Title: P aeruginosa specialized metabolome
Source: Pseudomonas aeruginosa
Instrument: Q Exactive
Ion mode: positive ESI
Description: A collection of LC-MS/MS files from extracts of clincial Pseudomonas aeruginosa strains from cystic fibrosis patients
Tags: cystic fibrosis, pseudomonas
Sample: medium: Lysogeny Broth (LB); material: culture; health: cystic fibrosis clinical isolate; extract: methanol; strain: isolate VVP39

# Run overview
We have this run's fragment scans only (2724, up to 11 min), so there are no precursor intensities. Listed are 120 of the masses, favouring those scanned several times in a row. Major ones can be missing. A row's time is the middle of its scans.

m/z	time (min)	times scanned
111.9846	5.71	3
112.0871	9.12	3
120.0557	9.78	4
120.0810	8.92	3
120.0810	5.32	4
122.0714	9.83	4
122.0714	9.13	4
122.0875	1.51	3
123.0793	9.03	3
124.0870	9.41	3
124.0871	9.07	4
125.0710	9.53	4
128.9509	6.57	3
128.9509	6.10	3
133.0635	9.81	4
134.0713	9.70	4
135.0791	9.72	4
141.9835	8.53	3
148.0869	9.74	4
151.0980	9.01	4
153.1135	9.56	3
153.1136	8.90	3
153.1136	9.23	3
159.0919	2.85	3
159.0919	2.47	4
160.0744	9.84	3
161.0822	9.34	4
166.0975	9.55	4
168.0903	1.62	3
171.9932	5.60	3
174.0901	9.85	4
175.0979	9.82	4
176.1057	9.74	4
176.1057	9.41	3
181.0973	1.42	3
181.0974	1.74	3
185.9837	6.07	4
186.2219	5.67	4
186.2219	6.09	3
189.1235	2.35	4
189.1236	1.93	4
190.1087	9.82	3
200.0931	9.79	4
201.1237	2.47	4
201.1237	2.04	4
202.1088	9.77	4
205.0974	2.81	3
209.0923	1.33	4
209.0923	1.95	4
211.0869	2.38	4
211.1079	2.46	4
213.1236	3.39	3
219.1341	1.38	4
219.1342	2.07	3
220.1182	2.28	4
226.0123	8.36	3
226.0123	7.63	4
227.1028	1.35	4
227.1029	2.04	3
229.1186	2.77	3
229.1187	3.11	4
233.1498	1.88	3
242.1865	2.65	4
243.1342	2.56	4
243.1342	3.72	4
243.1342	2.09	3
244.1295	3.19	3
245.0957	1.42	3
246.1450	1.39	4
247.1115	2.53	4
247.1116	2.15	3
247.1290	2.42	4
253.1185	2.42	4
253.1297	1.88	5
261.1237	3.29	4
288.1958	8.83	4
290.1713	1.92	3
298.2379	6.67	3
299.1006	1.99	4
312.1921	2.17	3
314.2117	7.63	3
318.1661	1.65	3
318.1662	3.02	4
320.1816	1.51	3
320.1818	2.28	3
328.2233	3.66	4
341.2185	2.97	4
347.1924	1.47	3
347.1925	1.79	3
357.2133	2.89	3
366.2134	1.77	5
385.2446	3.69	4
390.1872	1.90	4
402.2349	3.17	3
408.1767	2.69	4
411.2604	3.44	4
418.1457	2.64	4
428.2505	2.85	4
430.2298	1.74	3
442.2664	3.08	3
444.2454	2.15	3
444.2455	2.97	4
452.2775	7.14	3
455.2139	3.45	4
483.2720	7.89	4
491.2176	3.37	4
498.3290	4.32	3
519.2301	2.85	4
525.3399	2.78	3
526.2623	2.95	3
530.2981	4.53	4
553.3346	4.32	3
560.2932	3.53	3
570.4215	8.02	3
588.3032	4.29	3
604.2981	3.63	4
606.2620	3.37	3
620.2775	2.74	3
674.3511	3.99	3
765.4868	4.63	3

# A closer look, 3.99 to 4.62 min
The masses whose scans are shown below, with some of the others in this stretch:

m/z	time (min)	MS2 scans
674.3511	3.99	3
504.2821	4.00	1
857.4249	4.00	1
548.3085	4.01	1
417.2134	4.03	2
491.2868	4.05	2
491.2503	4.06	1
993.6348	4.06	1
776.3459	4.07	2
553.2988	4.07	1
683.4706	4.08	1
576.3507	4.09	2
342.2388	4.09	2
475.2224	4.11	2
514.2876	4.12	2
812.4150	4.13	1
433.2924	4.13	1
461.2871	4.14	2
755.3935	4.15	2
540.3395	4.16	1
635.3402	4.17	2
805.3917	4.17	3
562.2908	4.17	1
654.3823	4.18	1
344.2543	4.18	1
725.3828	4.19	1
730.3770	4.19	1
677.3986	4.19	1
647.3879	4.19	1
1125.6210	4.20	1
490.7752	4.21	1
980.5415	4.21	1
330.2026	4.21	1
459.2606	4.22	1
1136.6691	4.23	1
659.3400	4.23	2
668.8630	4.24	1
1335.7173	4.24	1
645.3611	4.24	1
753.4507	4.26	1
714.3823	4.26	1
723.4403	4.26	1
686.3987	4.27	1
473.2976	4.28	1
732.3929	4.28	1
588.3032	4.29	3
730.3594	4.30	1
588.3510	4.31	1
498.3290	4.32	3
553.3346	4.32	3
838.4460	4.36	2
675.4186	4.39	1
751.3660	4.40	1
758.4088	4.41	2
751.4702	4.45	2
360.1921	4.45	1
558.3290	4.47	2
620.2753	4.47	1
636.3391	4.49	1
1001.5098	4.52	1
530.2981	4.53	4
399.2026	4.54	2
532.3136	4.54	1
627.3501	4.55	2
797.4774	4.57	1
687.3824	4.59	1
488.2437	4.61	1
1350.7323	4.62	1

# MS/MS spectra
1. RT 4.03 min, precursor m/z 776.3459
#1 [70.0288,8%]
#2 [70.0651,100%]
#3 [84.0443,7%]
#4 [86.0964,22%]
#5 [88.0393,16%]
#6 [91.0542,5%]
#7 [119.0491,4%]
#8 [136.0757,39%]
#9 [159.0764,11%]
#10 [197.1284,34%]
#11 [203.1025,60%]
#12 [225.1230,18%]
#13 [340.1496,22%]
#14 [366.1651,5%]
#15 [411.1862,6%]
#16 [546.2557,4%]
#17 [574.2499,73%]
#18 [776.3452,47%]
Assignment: Likely formula C35H49N7O13 ([M+H]+, ion C35H50N7O13+). Estimated probability 0.90. Class: Polypeptides.
Peaks:
- 70.0288 = C3H4NO+
- 70.0651 = C4H8N+
- 84.0443 = C4H6NO+
- 86.0964 = C5H12N+
- 88.0393 = C3H6NO2+
- 91.0542 = C7H7+
- 119.0491 = C8H7O+
- 136.0757 = C8H10NO+
- 159.0764 = C6H11N2O3+
- 197.1284 = C10H17N2O2+
- 203.1025 = C8H15N2O4+
- 225.1230 = C11H17N2O3+
- 340.1496 = C15H22N3O6+
- 366.1651 = C17H24N3O6+
- 776.3452 = C35H50N7O13+ (precursor)
Structure candidates for C35H49N7O13 [M+H]+, most likely first:
- 0.13 CC(C)CC(NC(=O)C1CCC(=O)N1)C(=O)NC(CC(=O)O)C(=O)NC(C)C(=O)NC(Cc1ccc(O)cc1)C(=O)N1CCCC1C(=O)NC(CO)C(=O)O (in silico)
- 0.05 CCC(C)C(NC(=O)C1CCC(=O)N1)C(=O)NC(CC(=O)O)C(=O)NC(C)C(=O)NC(Cc1ccc(O)cc1)C(=O)N1CCCC1C(=O)NC(CO)C(=O)O (in silico)
- 0.82 not listed

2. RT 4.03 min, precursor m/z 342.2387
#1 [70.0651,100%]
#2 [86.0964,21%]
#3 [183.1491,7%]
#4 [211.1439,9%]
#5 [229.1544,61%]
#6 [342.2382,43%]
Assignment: Level 2: diprotin A | C17H31N3O4 | [M+H]+ | CCC(C)C(N)C(=O)N1CCCC1C(=O)NC(C(=O)O)C(C)CC No standard was run, so an isomer is possible. Class: Organic acids and derivatives > Carboxylic acids and derivatives.
Peaks:
- 70.0651 = C4H8N+
- 86.0964 = C5H12N+
- 183.1491 = C10H19N2O+
- 211.1439 = C11H19N2O2+
- 229.1544 = C11H21N2O3+
- 342.2382 = C17H32N3O4+ (precursor)

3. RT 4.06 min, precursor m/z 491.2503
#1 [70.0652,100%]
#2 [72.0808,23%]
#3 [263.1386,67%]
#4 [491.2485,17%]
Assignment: The ion is C24H35N4O7+. Estimated probability 1.00. Class: Carboxylic acids and derivatives.
Peaks:
- 70.0652 = C4H8N+
- 72.0808 = C4H10N+
- 263.1386 = C14H19N2O3+
- 491.2485 = C24H35N4O7+ (precursor)

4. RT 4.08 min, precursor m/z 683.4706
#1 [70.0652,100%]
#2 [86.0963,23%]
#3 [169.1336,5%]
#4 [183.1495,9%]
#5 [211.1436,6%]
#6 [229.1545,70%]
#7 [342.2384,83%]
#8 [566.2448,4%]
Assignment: Appears at about the same time as scan 2, and the two masses fit one molecule, C17H31N3O4, as [M+H]+ there and [2M+H]+ here. That would make the ion C34H63N6O8+.
Peaks:
- 70.0652 = C4H8N+
- 86.0963 = C5H12N+
- 169.1336 = C9H17N2O+
- 183.1495 = C10H19N2O+
- 211.1436 = C11H19N2O2+
- 229.1545 = C11H21N2O3+
- 342.2384 = C17H32N3O4+

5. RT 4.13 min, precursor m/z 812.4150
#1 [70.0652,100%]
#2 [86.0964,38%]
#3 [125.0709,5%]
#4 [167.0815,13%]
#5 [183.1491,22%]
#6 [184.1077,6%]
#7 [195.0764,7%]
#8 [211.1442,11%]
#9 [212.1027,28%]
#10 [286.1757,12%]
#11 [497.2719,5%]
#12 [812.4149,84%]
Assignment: The ion is C35H58N9O13+. Estimated probability 0.94.
Peaks:
- 70.0652 = C4H8N+
- 86.0964 = C5H12N+
- 125.0709 = C6H9N2O+
- 167.0815 = C8H11N2O2+
- 183.1491 = C10H19N2O+
- 184.1077 = C8H14N3O2+
- 195.0764 = C9H11N2O3+
- 211.1442 = C11H19N2O2+
- 212.1027 = C9H14N3O3+
- 286.1757 = C13H24N3O4+
- 812.4149 = C35H58N9O13+ (precursor)

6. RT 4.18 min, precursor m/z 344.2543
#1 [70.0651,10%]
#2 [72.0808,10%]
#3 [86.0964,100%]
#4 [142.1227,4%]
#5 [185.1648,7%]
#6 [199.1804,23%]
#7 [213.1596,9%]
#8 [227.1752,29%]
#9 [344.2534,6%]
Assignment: Likely formula C17H33N3O4 ([M+H]+, ion C17H34N3O4+). Estimated probability 0.98.
Peaks:
- 70.0651 = C4H8N+
- 72.0808 = C4H10N+
- 86.0964 = C5H12N+
- 142.1227 = C8H16NO+
- 185.1648 = C10H21N2O+
- 199.1804 = C11H23N2O+
- 213.1596 = C11H21N2O2+
- 227.1752 = C12H23N2O2+
- 344.2534 = C17H34N3O4+ (precursor)
Structure candidates for C17H33N3O4 [M+H]+, most likely first:
- 0.18 Ile-Ile-Val, CCC(C)C(N)C(=O)NC(C(=O)NC(C(=O)O)C(C)C)C(C)CC
- 0.07 Leu-Ile-Val, CCC(C)C(NC(=O)C(N)CC(C)C)C(=O)NC(C(=O)O)C(C)C
- 0.07 Ile-Leu-Val, CCC(C)C(N)C(=O)NC(CC(C)C)C(=O)NC(C(=O)O)C(C)C
- 0.05 Leu-Leu-Val, CC(C)CC(N)C(=O)NC(CC(C)C)C(=O)NC(C(=O)O)C(C)C
- 0.63 not listed

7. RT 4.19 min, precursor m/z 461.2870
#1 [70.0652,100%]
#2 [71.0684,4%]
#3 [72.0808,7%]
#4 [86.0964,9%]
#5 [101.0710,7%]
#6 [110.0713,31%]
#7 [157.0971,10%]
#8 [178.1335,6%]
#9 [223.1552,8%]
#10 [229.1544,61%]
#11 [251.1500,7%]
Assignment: Best ion formula, uncertain: C23H37N6O4+. This ion alone may not settle the call. Estimated probability 0.70.
Peaks:
- 70.0652 = C4H8N+
- 72.0808 = C4H10N+
- 86.0964 = C5H12N+
- 101.0710 = C4H9N2O+
- 110.0713 = C5H8N3+
- 157.0971 = C7H13N2O2+
- 178.1335 = C10H16N3+
- 223.1552 = C11H19N4O+
- 229.1544 = C11H21N2O3+
- 251.1500 = C12H19N4O2+

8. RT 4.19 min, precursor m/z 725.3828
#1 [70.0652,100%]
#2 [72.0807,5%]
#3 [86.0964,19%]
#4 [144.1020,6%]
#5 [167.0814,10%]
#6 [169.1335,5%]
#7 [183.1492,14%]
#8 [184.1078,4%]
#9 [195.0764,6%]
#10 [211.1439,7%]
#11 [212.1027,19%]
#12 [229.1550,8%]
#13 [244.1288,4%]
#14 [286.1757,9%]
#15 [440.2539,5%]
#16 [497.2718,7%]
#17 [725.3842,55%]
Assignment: Best ion formula, uncertain: C32H53N8O11+. This scan alone may not settle the call. Estimated probability 0.77.
Peaks:
- 70.0652 = C4H8N+
- 72.0807 = C4H10N+
- 86.0964 = C5H12N+
- 144.1020 = C7H14NO2+
- 167.0814 = C8H11N2O2+
- 169.1335 = C9H17N2O+
- 183.1492 = C10H19N2O+
- 184.1078 = C8H14N3O2+
- 195.0764 = C9H11N2O3+
- 211.1439 = C11H19N2O2+
- 212.1027 = C9H14N3O3+
- 229.1550 = C11H21N2O3+
- 244.1288 = C10H18N3O4+
- 286.1757 = C13H24N3O4+
- 440.2539 = C25H34N3O4+
- 725.3842 = C32H53N8O11+ (precursor)

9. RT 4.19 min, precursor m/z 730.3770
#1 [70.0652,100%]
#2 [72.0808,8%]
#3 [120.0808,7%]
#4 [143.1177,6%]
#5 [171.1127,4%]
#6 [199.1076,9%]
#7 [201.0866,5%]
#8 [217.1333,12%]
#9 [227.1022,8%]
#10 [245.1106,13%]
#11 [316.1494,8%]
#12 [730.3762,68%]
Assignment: Likely formula C35H51N7O10 ([M+H]+, ion C35H52N7O10+). Estimated probability 0.87. Class: Carboxylic acids and derivatives. This scan alone may not settle the call.
Peaks:
- 70.0652 = C4H8N+
- 72.0808 = C4H10N+
- 120.0808 = C8H10N+
- 143.1177 = C7H15N2O+
- 171.1127 = C8H15N2O2+
- 199.1076 = C9H15N2O3+
- 201.0866 = C8H13N2O4+
- 217.1333 = C13H17N2O+
- 227.1022 = C10H15N2O4+
- 316.1494 = C13H22N3O6+
- 730.3762 = C35H52N7O10+ (precursor)
Structure candidates for C35H51N7O10 [M+H]+, most likely first:
- 0.12 CC(C)CC(NC(=O)CN)C(=O)NC(C)C(=O)N1CCCC1C(=O)NC(Cc1ccccc1)C(=O)N1CCCC1C(=O)NC(CCC(=O)O)C(=O)O (in silico)
- 0.88 not listed

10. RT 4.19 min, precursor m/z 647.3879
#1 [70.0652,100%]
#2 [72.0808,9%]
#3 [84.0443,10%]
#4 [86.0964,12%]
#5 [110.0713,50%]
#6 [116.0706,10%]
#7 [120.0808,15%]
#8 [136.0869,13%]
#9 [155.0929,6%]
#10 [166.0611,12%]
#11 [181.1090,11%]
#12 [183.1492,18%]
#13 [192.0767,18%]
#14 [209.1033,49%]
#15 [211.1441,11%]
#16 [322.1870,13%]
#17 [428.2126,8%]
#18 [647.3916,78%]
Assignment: Low-mass fragments fit 155.0929 C6H11N4O+, 136.0869 C7H10N3+, 120.0808 C8H10N+, 116.0706 C5H10NO2+, 110.0713 C5H8N3+, 86.0964 C5H12N+, 84.0443 C4H6NO+, 72.0808 C4H10N+, 70.0652 C4H8N+. Possible markers: 120.0808 (phenylalanine immonium), 110.0713 (histidine immonium), 70.0652 (proline immonium).

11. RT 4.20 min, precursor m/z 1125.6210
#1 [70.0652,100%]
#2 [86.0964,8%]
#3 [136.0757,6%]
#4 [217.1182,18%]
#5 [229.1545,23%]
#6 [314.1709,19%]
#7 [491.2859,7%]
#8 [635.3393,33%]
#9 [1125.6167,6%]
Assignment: Low-mass fragments fit 136.0757 C8H10NO+, 86.0964 C5H12N+, 70.0652 C4H8N+. Possible markers: 70.0652 (proline immonium).

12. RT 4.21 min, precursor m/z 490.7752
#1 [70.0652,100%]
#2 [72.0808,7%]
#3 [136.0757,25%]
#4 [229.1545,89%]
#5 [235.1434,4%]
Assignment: Low-mass fragments fit 136.0757 C8H10NO+, 72.0808 C4H10N+, 70.0652 C4H8N+. Possible markers: 136.0757 (tyrosine immonium), 70.0652 (proline immonium).

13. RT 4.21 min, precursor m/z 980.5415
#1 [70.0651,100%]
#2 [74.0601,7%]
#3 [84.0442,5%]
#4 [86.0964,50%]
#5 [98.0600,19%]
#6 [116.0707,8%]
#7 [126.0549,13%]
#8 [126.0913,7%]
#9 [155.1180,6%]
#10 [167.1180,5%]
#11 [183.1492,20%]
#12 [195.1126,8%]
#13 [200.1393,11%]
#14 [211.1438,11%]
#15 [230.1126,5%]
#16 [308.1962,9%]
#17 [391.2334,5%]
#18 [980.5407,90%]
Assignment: Best ion formula, uncertain: C44H74N11O14+. Estimated probability 0.59.
Peaks:
- 70.0651 = C4H8N+
- 74.0601 = C3H8NO+
- 84.0442 = C4H6NO+
- 86.0964 = C5H12N+
- 98.0600 = C5H8NO+
- 116.0707 = C5H10NO2+
- 126.0549 = C6H8NO2+
- 126.0913 = C7H12NO+
- 155.1180 = C8H15N2O+
- 167.1180 = C9H15N2O+
- 183.1492 = C10H19N2O+
- 195.1126 = C10H15N2O2+
- 200.1393 = C9H18N3O2+
- 211.1438 = C11H19N2O2+
- 230.1126 = C9H16N3O4+
- 308.1962 = C16H26N3O3+
- 980.5407 = C44H74N11O14+ (precursor)

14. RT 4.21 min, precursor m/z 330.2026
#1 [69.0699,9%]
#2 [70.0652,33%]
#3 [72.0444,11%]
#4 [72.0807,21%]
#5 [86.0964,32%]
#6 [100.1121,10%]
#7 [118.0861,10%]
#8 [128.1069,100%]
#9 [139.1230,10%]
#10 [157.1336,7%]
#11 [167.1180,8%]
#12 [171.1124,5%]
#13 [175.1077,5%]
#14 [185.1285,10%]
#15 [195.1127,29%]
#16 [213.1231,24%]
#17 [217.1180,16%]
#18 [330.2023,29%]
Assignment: Likely formula C15H27N3O5 ([M+H]+, ion C15H28N3O5+). Estimated probability 0.86. Class: Carboxylic acids and derivatives.
Peaks:
- 69.0699 = C5H9+
- 70.0652 = C4H8N+
- 72.0444 = C3H6NO+
- 72.0807 = C4H10N+
- 86.0964 = C5H12N+
- 100.1121 = C6H14N+
- 118.0861 = C5H12NO2+
- 128.1069 = C7H14NO+
- 139.1230 = C8H15N2+
- 157.1336 = C8H17N2O+
- 167.1180 = C9H15N2O+
- 171.1124 = C8H15N2O2+
- 175.1077 = C7H15N2O3+
- 185.1285 = C9H17N2O2+
- 195.1127 = C10H15N2O2+
- 213.1231 = C10H17N2O3+
- 217.1180 = C9H17N2O4+
- 330.2023 = C15H28N3O5+ (precursor)

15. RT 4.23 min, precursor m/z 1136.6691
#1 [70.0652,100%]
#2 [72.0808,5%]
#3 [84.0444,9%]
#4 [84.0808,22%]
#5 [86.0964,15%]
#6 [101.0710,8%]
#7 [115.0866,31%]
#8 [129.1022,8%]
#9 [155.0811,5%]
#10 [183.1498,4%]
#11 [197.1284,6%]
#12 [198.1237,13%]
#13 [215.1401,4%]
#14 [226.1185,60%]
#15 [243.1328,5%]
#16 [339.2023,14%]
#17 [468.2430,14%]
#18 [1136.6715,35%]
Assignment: Low-mass fragments fit 155.0811 C7H11N2O2+, 129.1022 C6H13N2O+, 115.0866 C5H11N2O+, 101.0710 C4H9N2O+, 86.0964 C5H12N+, 84.0808 C5H10N+, 84.0444 C4H6NO+, 70.0652 C4H8N+. Possible markers: 86.0964 (leucine or isoleucine immonium), 84.0808 (lysine or pipecolate immonium), 70.0652 (proline immonium).

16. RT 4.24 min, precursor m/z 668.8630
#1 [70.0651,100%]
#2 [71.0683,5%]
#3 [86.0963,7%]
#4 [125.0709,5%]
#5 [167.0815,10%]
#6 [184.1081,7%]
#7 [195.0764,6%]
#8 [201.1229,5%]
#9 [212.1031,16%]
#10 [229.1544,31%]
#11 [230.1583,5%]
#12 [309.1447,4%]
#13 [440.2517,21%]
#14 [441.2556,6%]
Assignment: Low-mass fragments fit 167.0815 C8H11N2O2+, 86.0963 C5H12N+, 70.0651 C4H8N+. Possible markers: 70.0651 (proline immonium).

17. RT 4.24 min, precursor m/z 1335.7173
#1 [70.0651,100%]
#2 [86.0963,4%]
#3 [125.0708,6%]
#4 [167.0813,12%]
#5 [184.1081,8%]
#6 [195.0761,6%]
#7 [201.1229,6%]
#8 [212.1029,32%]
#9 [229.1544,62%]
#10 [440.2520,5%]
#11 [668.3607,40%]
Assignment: Likely formula C30H49N7O10 ([2M+H]+, ion C60H99N14O20+). This ion alone may not settle the call. Estimated probability 0.88.
Peaks:
- 70.0651 = C4H8N+
- 86.0963 = C5H12N+
- 125.0708 = C6H9N2O+
- 167.0813 = C8H11N2O2+
- 184.1081 = C8H14N3O2+
- 195.0761 = C9H11N2O3+
- 201.1229 = C9H17N2O3+
- 212.1029 = C9H14N3O3+
- 229.1544 = C11H21N2O3+
- 440.2520 = C21H30N9O2+

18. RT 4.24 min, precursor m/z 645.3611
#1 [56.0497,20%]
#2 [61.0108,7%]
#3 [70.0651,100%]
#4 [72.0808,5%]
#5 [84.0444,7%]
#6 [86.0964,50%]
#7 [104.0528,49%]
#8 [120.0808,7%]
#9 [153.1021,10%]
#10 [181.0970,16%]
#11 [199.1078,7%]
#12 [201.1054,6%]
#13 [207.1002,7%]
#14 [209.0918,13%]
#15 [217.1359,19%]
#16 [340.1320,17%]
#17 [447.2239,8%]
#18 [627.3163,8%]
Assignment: Low-mass fragments fit 153.1021 C8H13N2O+, 120.0808 C8H10N+, 86.0964 C5H12N+, 84.0444 C4H6NO+, 72.0808 C4H10N+, 70.0651 C4H8N+, 56.0497 C3H6N+. Possible markers: 86.0964 (leucine or isoleucine immonium), 70.0651 (proline immonium).

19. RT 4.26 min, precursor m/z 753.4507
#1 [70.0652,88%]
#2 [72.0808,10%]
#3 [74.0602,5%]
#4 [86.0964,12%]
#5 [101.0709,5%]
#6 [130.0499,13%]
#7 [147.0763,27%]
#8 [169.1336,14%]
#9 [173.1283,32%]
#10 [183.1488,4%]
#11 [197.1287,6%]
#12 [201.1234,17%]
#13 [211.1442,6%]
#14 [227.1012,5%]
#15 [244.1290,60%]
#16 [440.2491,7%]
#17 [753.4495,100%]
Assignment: Low-mass fragments fit 173.1283 C8H17N2O2+, 169.1336 C9H17N2O+, 147.0763 C5H11N2O3+, 130.0499 C5H8NO3+, 101.0709 C4H9N2O+, 86.0964 C5H12N+, 74.0602 C3H8NO+, 72.0808 C4H10N+, 70.0652 C4H8N+. Possible markers: 70.0652 (proline immonium).

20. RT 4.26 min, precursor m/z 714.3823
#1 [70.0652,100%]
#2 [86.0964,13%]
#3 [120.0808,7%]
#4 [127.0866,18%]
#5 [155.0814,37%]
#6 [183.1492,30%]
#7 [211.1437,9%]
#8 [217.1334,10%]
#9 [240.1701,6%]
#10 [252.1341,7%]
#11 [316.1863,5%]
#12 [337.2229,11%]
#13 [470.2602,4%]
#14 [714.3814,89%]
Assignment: Best ion formula, uncertain: C35H52N7O9+. This ion alone may not settle the call. Estimated probability 0.88.
Peaks:
- 70.0652 = C4H8N+
- 86.0964 = C5H12N+
- 120.0808 = C8H10N+
- 127.0866 = C6H11N2O+
- 155.0814 = C7H11N2O2+
- 183.1492 = C10H19N2O+
- 211.1437 = C11H19N2O2+
- 217.1334 = C13H17N2O+
- 240.1701 = C12H22N3O2+
- 252.1341 = C12H18N3O3+
- 316.1863 = C14H26N3O5+
- 470.2602 = C21H36N5O7+
- 714.3814 = C35H52N7O9+ (precursor)

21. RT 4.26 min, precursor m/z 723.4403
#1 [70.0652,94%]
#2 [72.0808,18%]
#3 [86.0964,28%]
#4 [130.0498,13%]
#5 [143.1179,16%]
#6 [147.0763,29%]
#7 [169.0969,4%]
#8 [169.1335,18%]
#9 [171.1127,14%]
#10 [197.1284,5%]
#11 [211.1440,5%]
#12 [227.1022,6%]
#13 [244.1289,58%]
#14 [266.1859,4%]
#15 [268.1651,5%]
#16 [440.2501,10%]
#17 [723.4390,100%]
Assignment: Low-mass fragments fit 171.1127 C8H15N2O2+, 169.1335 C9H17N2O+, 147.0763 C5H11N2O3+, 143.1179 C7H15N2O+, 130.0498 C5H8NO3+, 86.0964 C5H12N+, 72.0808 C4H10N+, 70.0652 C4H8N+. Possible markers: 86.0964 (leucine or isoleucine immonium), 70.0652 (proline immonium).

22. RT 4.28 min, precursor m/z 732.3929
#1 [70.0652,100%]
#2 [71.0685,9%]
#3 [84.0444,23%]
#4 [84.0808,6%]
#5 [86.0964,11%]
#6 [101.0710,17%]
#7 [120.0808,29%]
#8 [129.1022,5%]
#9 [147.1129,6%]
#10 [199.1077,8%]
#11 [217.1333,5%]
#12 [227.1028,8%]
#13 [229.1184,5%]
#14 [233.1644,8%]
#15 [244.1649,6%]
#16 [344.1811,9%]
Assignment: The ion is C35H54N7O10+. Estimated probability 0.94. Class: Carboxylic acids and derivatives.
Peaks:
- 70.0652 = C4H8N+
- 84.0444 = C4H6NO+
- 84.0808 = C5H10N+
- 86.0964 = C5H12N+
- 101.0710 = C4H9N2O+
- 120.0808 = C8H10N+
- 129.1022 = C6H13N2O+
- 147.1129 = C6H15N2O2+
- 199.1077 = C9H15N2O3+
- 217.1333 = C13H17N2O+
- 227.1028 = C10H15N2O4+
- 229.1184 = C10H17N2O4+
- 233.1644 = C14H21N2O+
- 244.1649 = C11H22N3O3+
- 344.1811 = C15H26N3O6+

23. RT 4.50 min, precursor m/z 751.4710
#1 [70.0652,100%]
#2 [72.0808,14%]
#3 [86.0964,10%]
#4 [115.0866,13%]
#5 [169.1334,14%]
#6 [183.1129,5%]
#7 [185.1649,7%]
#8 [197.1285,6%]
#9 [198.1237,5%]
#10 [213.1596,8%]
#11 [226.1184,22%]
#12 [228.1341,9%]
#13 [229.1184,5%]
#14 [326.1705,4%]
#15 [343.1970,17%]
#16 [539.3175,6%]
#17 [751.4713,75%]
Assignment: Likely formula C36H62N8O9 ([M+H]+, ion C36H63N8O9+). Estimated probability 0.99.
Peaks:
- 70.0652 = C4H8N+
- 72.0808 = C4H10N+
- 86.0964 = C5H12N+
- 115.0866 = C5H11N2O+
- 169.1334 = C9H17N2O+
- 183.1129 = C9H15N2O2+
- 185.1649 = C10H21N2O+
- 197.1285 = C10H17N2O2+
- 198.1237 = C9H16N3O2+
- 213.1596 = C11H21N2O2+
- 226.1184 = C10H16N3O3+
- 228.1341 = C10H18N3O3+
- 229.1184 = C10H17N2O4+
- 326.1705 = C15H24N3O5+
- 539.3175 = C25H43N6O7+
- 751.4713 = C36H63N8O9+ (precursor)

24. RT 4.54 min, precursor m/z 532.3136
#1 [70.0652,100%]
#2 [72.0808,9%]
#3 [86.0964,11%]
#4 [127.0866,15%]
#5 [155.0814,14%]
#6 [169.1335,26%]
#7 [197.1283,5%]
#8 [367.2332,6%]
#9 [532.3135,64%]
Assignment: Likely formula C27H41N5O6 ([M+H]+, ion C27H42N5O6+). Estimated probability 0.99. Class: Polypeptides.
Peaks:
- 70.0652 = C4H8N+
- 72.0808 = C4H10N+
- 86.0964 = C5H12N+
- 127.0866 = C6H11N2O+
- 155.0814 = C7H11N2O2+
- 169.1335 = C9H17N2O+
- 197.1283 = C10H17N2O2+
- 367.2332 = C18H31N4O4+
- 532.3135 = C27H42N5O6+ (precursor)

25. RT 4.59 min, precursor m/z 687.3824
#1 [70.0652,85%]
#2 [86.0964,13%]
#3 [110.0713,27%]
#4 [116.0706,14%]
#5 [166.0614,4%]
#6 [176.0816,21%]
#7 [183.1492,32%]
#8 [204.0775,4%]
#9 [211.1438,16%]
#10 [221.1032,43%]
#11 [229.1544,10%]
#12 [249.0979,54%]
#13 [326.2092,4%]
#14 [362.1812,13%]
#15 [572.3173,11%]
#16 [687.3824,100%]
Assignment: Likely formula C33H50N8O8 ([M+H]+, ion C33H51N8O8+). Estimated probability 0.97. Class: Polypeptides.
Peaks:
- 70.0652 = C4H8N+
- 86.0964 = C5H12N+
- 110.0713 = C5H8N3+
- 116.0706 = C5H10NO2+
- 166.0614 = C7H8N3O2+
- 176.0816 = C9H10N3O+
- 183.1492 = C10H19N2O+
- 204.0775 = C10H10N3O2+
- 211.1438 = C11H19N2O2+
- 221.1032 = C10H13N4O2+
- 229.1544 = C11H21N2O3+
- 249.0979 = C11H13N4O3+
- 326.2092 = C17H24N7+
- 572.3173 = C28H42N7O6+
- 687.3824 = C33H51N8O8+ (precursor)

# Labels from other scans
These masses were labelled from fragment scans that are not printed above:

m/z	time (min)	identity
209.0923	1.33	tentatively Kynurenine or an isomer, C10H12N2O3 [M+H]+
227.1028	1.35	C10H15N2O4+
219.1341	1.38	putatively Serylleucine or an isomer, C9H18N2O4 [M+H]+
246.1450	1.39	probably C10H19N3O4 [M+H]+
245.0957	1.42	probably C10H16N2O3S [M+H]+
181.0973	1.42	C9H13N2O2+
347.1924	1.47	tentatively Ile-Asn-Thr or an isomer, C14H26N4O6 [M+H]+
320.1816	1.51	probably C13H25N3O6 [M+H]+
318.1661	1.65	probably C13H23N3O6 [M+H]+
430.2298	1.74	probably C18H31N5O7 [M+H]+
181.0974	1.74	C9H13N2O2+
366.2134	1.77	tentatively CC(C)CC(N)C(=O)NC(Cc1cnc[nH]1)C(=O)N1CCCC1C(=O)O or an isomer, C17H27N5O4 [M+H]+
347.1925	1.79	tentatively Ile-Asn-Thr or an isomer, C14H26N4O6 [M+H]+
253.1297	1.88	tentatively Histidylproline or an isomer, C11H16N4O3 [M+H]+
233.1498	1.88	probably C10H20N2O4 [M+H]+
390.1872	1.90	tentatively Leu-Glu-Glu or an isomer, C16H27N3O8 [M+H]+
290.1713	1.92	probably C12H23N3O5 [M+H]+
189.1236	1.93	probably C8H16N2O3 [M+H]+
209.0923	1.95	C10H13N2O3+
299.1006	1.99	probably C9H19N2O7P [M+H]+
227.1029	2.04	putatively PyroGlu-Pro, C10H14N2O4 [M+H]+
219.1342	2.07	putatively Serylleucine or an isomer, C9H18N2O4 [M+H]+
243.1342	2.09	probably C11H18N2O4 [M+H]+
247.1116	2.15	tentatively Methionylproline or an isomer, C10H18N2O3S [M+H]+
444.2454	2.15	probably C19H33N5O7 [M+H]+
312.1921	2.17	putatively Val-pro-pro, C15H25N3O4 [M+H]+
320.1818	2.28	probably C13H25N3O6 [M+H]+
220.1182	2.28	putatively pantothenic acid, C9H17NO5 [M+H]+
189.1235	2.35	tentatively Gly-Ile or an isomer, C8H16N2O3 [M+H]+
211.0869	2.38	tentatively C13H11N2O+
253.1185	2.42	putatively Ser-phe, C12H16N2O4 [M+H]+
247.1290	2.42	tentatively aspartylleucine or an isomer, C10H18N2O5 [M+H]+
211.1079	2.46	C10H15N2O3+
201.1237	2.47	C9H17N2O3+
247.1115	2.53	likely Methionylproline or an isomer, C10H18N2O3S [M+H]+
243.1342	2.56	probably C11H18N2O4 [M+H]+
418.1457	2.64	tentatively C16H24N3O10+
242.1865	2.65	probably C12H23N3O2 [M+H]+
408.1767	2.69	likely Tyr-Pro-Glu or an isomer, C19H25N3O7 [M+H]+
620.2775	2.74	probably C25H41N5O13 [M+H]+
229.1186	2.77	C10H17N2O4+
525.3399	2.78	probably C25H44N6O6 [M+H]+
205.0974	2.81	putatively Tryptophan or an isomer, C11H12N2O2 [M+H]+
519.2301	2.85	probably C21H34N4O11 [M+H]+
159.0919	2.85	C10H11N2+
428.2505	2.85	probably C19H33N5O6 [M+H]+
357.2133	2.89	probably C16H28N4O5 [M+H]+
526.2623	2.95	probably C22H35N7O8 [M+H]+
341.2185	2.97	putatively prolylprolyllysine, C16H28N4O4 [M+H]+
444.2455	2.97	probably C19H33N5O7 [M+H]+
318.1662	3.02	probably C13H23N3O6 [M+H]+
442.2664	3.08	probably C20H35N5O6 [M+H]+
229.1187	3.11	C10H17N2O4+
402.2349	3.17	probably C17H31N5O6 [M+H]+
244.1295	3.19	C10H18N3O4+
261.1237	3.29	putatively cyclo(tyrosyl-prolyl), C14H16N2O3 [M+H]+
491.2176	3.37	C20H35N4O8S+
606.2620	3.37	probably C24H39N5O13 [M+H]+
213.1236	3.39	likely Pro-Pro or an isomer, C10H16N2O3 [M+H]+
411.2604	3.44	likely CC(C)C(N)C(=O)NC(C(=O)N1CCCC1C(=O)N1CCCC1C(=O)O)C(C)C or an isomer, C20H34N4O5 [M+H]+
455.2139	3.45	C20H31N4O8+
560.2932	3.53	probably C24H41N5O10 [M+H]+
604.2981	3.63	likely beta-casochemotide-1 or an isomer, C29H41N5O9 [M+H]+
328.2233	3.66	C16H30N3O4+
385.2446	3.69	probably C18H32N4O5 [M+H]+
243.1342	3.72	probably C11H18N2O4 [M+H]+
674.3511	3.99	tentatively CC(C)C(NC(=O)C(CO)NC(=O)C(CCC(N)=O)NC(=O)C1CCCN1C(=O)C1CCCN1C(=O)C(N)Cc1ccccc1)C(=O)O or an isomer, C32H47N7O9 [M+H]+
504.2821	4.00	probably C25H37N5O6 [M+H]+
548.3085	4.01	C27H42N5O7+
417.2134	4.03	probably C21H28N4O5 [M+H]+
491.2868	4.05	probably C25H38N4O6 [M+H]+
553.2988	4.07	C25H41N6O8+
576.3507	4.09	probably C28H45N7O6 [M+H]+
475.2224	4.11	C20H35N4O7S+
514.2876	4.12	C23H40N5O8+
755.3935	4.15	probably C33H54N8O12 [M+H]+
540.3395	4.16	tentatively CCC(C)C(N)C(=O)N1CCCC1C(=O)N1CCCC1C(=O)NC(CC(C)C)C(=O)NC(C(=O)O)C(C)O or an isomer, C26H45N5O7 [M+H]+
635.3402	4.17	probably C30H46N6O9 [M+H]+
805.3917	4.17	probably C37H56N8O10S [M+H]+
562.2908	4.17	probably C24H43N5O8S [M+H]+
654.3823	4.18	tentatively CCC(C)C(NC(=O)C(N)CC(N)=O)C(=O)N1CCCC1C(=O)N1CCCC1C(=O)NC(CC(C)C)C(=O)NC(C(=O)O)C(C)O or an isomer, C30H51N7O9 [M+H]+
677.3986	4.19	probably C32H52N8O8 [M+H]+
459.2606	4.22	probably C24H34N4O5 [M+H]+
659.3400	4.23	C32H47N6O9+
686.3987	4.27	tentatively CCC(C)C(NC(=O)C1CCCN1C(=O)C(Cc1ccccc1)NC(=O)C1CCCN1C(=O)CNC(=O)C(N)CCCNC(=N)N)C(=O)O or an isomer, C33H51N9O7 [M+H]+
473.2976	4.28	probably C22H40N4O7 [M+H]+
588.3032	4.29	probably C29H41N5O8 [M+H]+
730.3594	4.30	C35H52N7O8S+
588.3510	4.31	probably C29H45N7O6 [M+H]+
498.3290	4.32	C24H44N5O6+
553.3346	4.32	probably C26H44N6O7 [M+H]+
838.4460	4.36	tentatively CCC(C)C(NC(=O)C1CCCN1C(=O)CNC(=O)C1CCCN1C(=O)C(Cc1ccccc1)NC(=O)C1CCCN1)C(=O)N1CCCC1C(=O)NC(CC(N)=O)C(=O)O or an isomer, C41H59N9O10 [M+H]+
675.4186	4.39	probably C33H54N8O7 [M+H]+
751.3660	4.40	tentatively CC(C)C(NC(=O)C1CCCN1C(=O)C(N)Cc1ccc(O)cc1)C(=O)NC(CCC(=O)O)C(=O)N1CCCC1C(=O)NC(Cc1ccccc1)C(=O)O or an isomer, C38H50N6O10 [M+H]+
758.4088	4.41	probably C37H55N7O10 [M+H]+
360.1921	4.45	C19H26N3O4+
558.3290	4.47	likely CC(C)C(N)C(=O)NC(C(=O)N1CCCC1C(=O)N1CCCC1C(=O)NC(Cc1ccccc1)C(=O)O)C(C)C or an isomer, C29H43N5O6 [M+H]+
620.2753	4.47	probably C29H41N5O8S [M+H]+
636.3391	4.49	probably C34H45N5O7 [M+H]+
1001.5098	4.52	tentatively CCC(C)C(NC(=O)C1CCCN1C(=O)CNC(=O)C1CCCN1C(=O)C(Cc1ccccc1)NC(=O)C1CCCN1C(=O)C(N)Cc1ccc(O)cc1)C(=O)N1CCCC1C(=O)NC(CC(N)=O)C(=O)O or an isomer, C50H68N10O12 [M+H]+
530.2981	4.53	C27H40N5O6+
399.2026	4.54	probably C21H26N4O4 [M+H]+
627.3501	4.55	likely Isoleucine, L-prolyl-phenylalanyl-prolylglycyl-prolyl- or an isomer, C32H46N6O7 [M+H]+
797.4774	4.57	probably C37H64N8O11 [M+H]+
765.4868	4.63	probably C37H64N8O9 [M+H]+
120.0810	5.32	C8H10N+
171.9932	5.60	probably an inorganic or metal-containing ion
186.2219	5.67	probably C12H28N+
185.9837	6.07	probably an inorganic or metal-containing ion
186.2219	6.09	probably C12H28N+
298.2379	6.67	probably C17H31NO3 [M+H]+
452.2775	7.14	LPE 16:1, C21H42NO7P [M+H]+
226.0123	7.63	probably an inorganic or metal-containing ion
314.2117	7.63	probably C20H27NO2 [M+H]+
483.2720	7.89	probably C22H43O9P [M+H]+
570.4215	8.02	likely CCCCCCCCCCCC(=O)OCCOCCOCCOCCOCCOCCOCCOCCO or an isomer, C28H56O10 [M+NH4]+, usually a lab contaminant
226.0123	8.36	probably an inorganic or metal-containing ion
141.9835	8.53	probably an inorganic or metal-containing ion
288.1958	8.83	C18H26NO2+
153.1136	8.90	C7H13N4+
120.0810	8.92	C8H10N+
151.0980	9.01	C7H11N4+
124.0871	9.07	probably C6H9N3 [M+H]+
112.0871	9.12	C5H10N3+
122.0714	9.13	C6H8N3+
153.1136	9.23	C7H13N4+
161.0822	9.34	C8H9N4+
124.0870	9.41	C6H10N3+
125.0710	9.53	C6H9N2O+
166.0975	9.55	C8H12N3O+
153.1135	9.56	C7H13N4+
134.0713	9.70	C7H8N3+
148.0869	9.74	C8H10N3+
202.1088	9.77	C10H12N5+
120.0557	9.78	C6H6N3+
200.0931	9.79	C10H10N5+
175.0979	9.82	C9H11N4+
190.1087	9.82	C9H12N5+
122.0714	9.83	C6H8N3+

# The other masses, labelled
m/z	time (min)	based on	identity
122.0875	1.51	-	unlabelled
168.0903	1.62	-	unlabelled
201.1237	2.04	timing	probably [M+H-H2O]+ of the molecule that gives 219.1342 (putatively Serylleucine or an isomer)
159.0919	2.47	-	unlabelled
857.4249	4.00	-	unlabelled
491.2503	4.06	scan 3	C24H35N4O7+
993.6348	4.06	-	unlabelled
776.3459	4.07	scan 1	probably C35H49N7O13 [M+H]+
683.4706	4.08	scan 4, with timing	probably [2M+H]+ of the molecule that gives 342.2388 (putatively diprotin A or an isomer)
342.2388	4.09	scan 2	putatively diprotin A or an isomer, C17H31N3O4 [M+H]+
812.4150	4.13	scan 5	C35H58N9O13+
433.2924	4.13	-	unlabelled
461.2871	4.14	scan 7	tentatively C23H37N6O4+
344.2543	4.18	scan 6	probably C17H33N3O4 [M+H]+
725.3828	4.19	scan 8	tentatively C32H53N8O11+
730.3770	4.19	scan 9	probably C35H51N7O10 [M+H]+
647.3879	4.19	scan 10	unlabelled
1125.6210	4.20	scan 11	unlabelled
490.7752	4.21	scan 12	unlabelled
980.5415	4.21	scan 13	tentatively C44H74N11O14+
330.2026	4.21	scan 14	probably C15H27N3O5 [M+H]+
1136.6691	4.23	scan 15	unlabelled
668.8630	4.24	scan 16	unlabelled
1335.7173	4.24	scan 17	probably C30H49N7O10 [2M+H]+
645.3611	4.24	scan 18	unlabelled
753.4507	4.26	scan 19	unlabelled
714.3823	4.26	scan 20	tentatively C35H52N7O9+
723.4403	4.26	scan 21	unlabelled
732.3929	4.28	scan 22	C35H54N7O10+
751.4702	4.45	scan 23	probably C36H62N8O9 [M+H]+
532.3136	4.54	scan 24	probably C27H41N5O6 [M+H]+
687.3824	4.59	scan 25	probably C33H50N8O8 [M+H]+
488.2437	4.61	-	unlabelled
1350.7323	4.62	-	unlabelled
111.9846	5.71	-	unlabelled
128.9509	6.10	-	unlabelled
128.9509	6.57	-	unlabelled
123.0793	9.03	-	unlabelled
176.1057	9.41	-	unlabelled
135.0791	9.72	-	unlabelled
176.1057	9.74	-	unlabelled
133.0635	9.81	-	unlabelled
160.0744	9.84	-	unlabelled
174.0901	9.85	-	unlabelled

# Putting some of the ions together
- At 2.07 min, 2 masses probably come from one molecule, putatively Serylleucine or an isomer (C9H18N2O4): 219.1342 [M+H]+ and 201.1237 [M+H-H2O]+.
- At 4.09 min, 2 masses probably come from one molecule, putatively diprotin A or an isomer (C17H31N3O4): 342.2388 [M+H]+ and 683.4706 [2M+H]+.